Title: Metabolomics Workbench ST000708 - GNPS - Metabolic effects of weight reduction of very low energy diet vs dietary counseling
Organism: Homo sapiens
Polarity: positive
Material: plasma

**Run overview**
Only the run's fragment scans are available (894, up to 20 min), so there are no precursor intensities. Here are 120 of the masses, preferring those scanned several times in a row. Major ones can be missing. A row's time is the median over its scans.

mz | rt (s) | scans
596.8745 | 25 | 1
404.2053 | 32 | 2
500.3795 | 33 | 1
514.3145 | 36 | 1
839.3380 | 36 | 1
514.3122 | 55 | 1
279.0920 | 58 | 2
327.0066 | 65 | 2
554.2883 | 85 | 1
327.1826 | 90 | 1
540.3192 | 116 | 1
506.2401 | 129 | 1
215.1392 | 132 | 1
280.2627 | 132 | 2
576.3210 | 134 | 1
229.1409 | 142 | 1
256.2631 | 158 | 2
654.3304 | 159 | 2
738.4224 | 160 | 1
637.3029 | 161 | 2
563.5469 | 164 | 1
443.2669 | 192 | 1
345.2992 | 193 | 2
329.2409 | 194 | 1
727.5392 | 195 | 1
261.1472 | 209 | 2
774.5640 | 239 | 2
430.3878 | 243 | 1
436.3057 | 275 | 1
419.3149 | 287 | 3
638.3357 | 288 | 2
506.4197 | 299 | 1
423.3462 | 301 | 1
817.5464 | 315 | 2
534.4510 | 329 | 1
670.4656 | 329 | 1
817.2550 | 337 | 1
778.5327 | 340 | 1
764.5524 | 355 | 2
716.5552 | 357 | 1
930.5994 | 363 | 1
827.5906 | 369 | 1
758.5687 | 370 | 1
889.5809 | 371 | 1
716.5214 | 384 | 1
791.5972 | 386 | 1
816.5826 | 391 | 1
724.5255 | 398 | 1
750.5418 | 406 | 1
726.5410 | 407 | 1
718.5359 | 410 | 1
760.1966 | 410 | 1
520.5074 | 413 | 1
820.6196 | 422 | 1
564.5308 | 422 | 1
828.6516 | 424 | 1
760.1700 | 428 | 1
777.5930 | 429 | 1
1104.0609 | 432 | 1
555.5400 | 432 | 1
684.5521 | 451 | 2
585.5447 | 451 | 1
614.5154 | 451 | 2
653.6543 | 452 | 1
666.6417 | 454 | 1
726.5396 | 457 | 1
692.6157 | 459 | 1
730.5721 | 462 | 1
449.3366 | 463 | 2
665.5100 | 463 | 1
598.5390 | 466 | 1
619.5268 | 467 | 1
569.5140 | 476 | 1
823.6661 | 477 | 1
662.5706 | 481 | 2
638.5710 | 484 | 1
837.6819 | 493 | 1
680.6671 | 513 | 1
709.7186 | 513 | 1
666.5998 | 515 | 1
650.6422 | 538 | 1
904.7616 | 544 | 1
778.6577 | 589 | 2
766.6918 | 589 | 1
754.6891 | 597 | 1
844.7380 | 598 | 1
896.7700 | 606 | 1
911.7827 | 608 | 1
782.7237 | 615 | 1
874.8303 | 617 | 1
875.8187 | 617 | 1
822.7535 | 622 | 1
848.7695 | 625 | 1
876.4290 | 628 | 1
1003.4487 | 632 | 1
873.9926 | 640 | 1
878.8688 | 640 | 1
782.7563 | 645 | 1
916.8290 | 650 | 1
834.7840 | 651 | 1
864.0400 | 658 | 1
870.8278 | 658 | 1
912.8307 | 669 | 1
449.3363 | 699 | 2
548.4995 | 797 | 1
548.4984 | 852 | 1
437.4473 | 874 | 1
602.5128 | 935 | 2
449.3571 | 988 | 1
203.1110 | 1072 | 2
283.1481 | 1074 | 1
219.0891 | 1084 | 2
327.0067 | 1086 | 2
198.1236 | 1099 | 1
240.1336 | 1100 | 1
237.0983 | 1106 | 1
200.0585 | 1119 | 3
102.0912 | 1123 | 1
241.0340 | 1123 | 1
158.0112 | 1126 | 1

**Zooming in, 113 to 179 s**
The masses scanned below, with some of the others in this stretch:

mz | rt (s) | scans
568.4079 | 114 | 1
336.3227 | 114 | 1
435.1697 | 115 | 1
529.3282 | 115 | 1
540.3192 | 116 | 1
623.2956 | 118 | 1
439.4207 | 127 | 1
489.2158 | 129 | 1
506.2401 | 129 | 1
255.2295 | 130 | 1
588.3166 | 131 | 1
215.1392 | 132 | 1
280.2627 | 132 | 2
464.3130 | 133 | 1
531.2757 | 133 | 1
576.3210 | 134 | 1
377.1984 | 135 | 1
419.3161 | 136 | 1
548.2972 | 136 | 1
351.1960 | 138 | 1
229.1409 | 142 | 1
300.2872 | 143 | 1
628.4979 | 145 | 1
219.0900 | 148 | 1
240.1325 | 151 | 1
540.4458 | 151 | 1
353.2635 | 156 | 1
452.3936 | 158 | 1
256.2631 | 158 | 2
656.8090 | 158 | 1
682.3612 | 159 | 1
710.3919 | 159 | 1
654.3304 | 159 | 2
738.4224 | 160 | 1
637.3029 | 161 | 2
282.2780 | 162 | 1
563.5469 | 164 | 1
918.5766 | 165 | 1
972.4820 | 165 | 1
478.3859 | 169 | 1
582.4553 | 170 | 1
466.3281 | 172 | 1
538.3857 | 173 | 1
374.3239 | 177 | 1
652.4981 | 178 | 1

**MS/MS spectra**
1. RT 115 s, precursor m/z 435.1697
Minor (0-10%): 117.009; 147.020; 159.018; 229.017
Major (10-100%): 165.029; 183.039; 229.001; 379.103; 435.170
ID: Likely formula C19H32O7P2 ([M+H]+, ion C19H33O7P2+). Estimated probability 0.80.
Possible structures for C19H32O7P2 [M+H]+ (probability): CC(C)(C)c1ccc(OP2OCC(CO)(COP(O)O)CO2)c(C(C)(C)C)c1 (in silico) (18%); something else (82%)
Fragment ions: 147.020 C5H8O3P+; 229.001 C5H11O6P2+; 229.017 C9H11O3P2+; 379.103 C15H25O7P2+; 435.170 precursor

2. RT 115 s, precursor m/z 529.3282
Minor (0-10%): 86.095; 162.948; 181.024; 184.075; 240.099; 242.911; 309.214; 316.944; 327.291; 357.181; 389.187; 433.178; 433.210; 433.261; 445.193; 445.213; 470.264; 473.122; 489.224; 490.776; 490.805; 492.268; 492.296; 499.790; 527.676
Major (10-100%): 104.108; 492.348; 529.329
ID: Fragments with one fitting formula: 104.108 C5H14NO+, 86.095 C5H12N+. Possible markers: 104.108 (choline).

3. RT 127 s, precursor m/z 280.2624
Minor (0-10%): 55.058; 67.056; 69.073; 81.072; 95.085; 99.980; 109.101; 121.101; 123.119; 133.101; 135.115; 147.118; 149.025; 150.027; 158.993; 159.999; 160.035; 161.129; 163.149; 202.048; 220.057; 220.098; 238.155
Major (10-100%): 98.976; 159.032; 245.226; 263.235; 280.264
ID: Ion formula probably C18H34NO+.

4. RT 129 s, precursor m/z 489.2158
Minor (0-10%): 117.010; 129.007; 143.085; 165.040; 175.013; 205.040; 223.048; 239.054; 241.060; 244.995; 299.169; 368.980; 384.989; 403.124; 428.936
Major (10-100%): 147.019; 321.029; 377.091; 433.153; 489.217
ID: Ion formula probably C23H39O7P2+. Another ion of the same compound would help confirm this. Estimated probability 0.79.
Fragment ions: 321.029 C11H15O7P2+; 377.091 C15H23O7P2+; 433.153 C19H31O7P2+; 489.217 precursor

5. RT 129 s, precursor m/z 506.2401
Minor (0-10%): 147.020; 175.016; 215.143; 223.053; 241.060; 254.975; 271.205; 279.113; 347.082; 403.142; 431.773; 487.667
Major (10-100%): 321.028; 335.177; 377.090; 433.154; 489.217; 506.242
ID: Likely formula C23H38O7P2 ([M+NH4]+, ion C23H42NO7P2+). Estimated probability 0.81.
Possible structures for C23H38O7P2 [M+NH4]+ (probability): CC(C)(C)c1cc(C(C)(C)C)c(OP2OCC3(CO2)COP(=O)(O)OC3)c(C(C)(C)C)c1 (in silico) (18%); something else (82%)
Fragment ions: 147.020 C5H8O3P+; 321.028 C11H15O7P2+; 335.177 C19H28O3P+; 377.090 C15H23O7P2+; 433.154 C19H31O7P2+; 489.217 C23H39O7P2+; 506.242 precursor

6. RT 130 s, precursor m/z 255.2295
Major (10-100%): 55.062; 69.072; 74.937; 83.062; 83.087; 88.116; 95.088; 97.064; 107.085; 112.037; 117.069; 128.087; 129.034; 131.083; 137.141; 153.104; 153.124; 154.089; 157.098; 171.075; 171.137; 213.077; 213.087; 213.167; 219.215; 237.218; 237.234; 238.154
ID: Neutral losses: H2O to 237.218.

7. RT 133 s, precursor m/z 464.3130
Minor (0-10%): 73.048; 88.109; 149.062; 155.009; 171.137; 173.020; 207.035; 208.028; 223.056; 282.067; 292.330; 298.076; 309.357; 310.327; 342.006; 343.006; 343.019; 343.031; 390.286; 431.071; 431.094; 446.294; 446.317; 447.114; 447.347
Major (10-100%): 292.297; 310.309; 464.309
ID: A weak lead: LPE O-18:2, C23H46NO6P, [M+H]+. Estimated probability 0.66.
Fragment ions: 171.137 C10H19O2+; 173.020 C3H10O6P+; 292.297 C20H38N+; 310.309 C20H40NO+; 464.309 precursor

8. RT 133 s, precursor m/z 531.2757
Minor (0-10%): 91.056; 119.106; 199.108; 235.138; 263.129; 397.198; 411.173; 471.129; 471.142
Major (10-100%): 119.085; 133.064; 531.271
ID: Ion formula probably C33H39O6+. Another ion of the same compound would help confirm this. Estimated probability 0.67.
Fragment ions: 119.085 C9H11+; 119.106 C6H15O2+; 133.064 C9H9O+; 263.129 C15H19O4+; 397.198 C24H29O5+; 531.271 precursor

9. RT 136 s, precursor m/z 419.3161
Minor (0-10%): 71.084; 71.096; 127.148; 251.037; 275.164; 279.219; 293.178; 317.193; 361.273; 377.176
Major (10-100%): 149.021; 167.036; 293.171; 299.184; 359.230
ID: Ion formula probably C26H43O4+. This scan alone may not settle the call. Much of the strong signal is not assigned to this ion.

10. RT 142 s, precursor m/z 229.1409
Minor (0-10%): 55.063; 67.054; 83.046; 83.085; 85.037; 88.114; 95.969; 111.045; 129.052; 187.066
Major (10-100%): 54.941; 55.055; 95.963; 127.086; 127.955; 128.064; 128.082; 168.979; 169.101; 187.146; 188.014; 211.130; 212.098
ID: Neutral losses: H2O to 211.130. Fragments with one fitting formula: 67.054 C5H7+.

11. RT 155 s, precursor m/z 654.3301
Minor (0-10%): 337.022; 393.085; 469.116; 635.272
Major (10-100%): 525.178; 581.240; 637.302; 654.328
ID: Tentatively CC(C)(C)c1ccc(OP2(=O)OCC3(CO2)COP(=O)(Oc2ccc(C(C)(C)C)cc2C(C)(C)C)OC3)c(C(C)(C)C)c1 (C33H50O8P2, [M+NH4]+). Estimated probability 0.63.
Possible structures for C33H50O8P2 [M+NH4]+ (probability): CC(C)(C)c1ccc(OP2(=O)OCC3(CO2)COP(=O)(Oc2ccc(C(C)(C)C)cc2C(C)(C)C)OC3)c(C(C)(C)C)c1 (63%); something else (37%)
Fragment ions: 525.178 C25H35O8P2+; 581.240 C29H43O8P2+; 637.302 C33H51O8P2+; 654.328 precursor

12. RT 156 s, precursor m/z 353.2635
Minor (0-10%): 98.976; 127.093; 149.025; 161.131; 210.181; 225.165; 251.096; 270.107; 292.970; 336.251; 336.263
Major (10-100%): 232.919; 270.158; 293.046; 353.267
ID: Ion formula probably C19H38NaO4+. Another ion of the same compound would help confirm this.

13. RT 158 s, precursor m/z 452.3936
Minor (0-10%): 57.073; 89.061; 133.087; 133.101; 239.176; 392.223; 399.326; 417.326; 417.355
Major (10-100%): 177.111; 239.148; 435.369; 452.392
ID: Tentatively CCCCCCCCCCCCCCOCCOCCOCCOCCOCCO or a related isomer (C24H50O6, [M+NH4]+). Estimated probability 0.65.
Fragment ions: 239.148 C10H23O6+; 417.355 C24H49O5+; 435.369 C24H51O6+; 452.392 precursor

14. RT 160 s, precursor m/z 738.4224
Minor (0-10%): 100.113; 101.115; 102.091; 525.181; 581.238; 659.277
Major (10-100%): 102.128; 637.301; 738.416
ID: Tentative formulas, best first: C35H64NO15+, score 0.15. Fragments with one fitting formula: 102.128 C6H16N+, 100.113 C6H14N+.

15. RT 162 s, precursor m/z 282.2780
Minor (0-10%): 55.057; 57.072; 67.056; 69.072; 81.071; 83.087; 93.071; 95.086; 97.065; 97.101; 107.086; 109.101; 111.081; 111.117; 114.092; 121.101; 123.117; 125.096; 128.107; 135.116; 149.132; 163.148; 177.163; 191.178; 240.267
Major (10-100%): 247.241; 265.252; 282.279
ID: A weak lead: FA 18:1 amide, C18H35NO, [M+H]+. Estimated probability 0.53.
Fragment ions: 81.071 C6H9+; 93.071 C7H9+; 95.086 C7H11+; 97.065 C6H9O+; 97.101 C7H13+; 107.086 C8H11+; 109.101 C8H13+; 111.081 C7H11O+; 111.117 C8H15+; 114.092 C6H12NO+; 121.101 C9H13+; 123.117 C9H15+; 125.096 C8H13O+; 128.107 C7H14NO+; 135.116 C10H15+; 149.132 C11H17+; 240.267 C16H34N+; 247.241 C18H31+; 265.252 C18H33O+; 282.279 precursor

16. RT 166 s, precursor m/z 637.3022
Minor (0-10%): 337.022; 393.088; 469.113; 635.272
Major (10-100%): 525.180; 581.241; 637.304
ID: Appears at about the same time as scan 11, and the two masses fit one molecule, C33H50O8P2, as [M+NH4]+ there and [M+H]+ here. So this ion is probably C33H51O8P2+.
Fragment ions: 337.022 C11H15O8P2+; 393.088 C15H23O8P2+; 469.113 C21H27O8P2+; 525.180 C25H35O8P2+; 581.241 C29H43O8P2+; 637.304 precursor

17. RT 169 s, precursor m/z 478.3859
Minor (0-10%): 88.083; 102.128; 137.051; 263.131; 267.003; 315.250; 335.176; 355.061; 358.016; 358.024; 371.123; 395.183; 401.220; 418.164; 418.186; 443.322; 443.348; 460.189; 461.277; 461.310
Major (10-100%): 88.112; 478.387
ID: Ion formula probably C29H52NO4+. This scan alone may not settle the call. Estimated probability 0.84.
Fragment ions: 88.112 C5H14N+; 478.387 precursor

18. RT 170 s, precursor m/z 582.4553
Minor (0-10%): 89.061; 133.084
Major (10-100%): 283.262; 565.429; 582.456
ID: Likely CCCCCCCCCCCCCCCC(=O)OCCOCCOCCOCCOCCOCCOCCO or a close isomer (C30H60O9, [M+NH4]+). Estimated probability 0.73.
Fragment ions: 283.262 C18H35O2+; 565.429 C30H61O9+; 582.456 precursor

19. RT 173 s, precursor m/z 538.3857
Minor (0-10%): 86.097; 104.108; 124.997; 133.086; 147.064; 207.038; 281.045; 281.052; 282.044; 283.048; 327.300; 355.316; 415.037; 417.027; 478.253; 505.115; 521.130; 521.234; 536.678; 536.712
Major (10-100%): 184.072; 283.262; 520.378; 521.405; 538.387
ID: A weak lead: LPC 19:0, C27H56NO7P, [M+H]+. Estimated probability 0.50.
Fragment ions: 104.108 C5H14NO+; 184.072 C5H15NO4P+; 283.262 C18H35O2+; 520.378 C27H55NO6P+; 538.387 precursor

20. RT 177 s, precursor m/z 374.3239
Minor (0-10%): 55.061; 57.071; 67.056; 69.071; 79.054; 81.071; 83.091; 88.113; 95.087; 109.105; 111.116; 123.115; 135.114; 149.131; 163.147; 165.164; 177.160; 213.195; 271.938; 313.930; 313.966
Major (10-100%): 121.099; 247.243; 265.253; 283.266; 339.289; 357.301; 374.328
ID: Probably MG 18:1, C21H40O4, as [M+NH4]+. Estimated probability 0.90.
Fragment ions: 149.131 C11H17+; 247.243 C18H31+; 265.253 C18H33O+; 339.289 C21H39O3+; 357.301 C21H41O4+; 374.328 precursor

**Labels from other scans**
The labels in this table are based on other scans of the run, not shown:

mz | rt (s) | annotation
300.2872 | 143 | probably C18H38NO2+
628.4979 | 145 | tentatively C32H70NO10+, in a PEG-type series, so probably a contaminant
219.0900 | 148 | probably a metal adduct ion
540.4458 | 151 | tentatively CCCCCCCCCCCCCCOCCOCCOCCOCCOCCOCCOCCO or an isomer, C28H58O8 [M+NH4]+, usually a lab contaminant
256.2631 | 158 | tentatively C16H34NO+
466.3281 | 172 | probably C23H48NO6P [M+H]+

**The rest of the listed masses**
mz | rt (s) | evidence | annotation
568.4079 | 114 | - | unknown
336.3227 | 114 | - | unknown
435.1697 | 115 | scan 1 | probably C19H32O7P2 [M+H]+
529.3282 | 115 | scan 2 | unknown
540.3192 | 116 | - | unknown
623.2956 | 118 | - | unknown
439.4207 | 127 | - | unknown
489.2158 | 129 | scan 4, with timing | probably [M+H]+ of the molecule that gives 506.2401 (C23H38O7P2)
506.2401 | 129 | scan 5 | probably C23H38O7P2 [M+NH4]+
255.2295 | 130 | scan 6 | unknown
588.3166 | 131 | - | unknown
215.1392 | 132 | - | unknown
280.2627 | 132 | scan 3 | tentatively C18H34NO+
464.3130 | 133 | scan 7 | tentatively LPE O-18:2, C23H46NO6P [M+H]+
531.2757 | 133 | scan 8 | tentatively C33H39O6+
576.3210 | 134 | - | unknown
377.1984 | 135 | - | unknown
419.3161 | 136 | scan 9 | tentatively C26H43O4+ (the spectrum may be mixed)
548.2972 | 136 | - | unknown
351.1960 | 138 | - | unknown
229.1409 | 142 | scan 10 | unknown
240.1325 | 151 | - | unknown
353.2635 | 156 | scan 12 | tentatively C19H38NaO4+
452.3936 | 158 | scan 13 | tentatively CCCCCCCCCCCCCCOCCOCCOCCOCCOCCO or an isomer, C24H50O6 [M+NH4]+, usually a lab contaminant
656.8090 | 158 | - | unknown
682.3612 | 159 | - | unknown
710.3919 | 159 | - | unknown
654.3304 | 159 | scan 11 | tentatively CC(C)(C)c1ccc(OP2(=O)OCC3(CO2)COP(=O)(Oc2ccc(C(C)(C)C)cc2C(C)(C)C)OC3)c(C(C)(C)C)c1, C33H50O8P2 [M+NH4]+, usually a lab contaminant
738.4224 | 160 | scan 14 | unknown
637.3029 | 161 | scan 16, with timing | probably [M+H]+ of the molecule that gives 654.3304 (C33H50O8P2), usually a lab contaminant
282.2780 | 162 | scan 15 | tentatively FA 18:1 amide, C18H35NO [M+H]+, usually a lab contaminant
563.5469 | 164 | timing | probably [2M+H]+ of the molecule that gives 282.2780 (tentatively FA 18:1 amide), usually a lab contaminant
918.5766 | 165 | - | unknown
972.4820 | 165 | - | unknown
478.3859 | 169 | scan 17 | tentatively C29H52NO4+
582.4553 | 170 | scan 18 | likely CCCCCCCCCCCCCCCC(=O)OCCOCCOCCOCCOCCOCCOCCO or an isomer, C30H60O9 [M+NH4]+, usually a lab contaminant
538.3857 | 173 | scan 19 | tentatively LPC 19:0, C27H56NO7P [M+H]+
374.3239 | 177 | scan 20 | likely MG 18:1, C21H40O4 [M+NH4]+
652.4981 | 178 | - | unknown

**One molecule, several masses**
- At 129 s, 2 masses probably come from one molecule, C23H38O7P2: 506.2401 [M+NH4]+ and 489.2158 [M+H]+.
- At 159 s, 2 masses probably come from one molecule, tentatively CC(C)(C)c1ccc(OP2(=O)OCC3(CO2)COP(=O)(Oc2ccc(C(C)(C)C)cc2C(C)(C)C)OC3)c(C(C)(C)C)c1 (C33H50O8P2), usually a lab contaminant: 654.3304 [M+NH4]+ and 637.3029 [M+H]+.
- At 162 s, 2 masses probably come from one molecule, tentatively FA 18:1 amide (C18H35NO), usually a lab contaminant: 282.2780 [M+H]+ and 563.5469 [2M+H]+.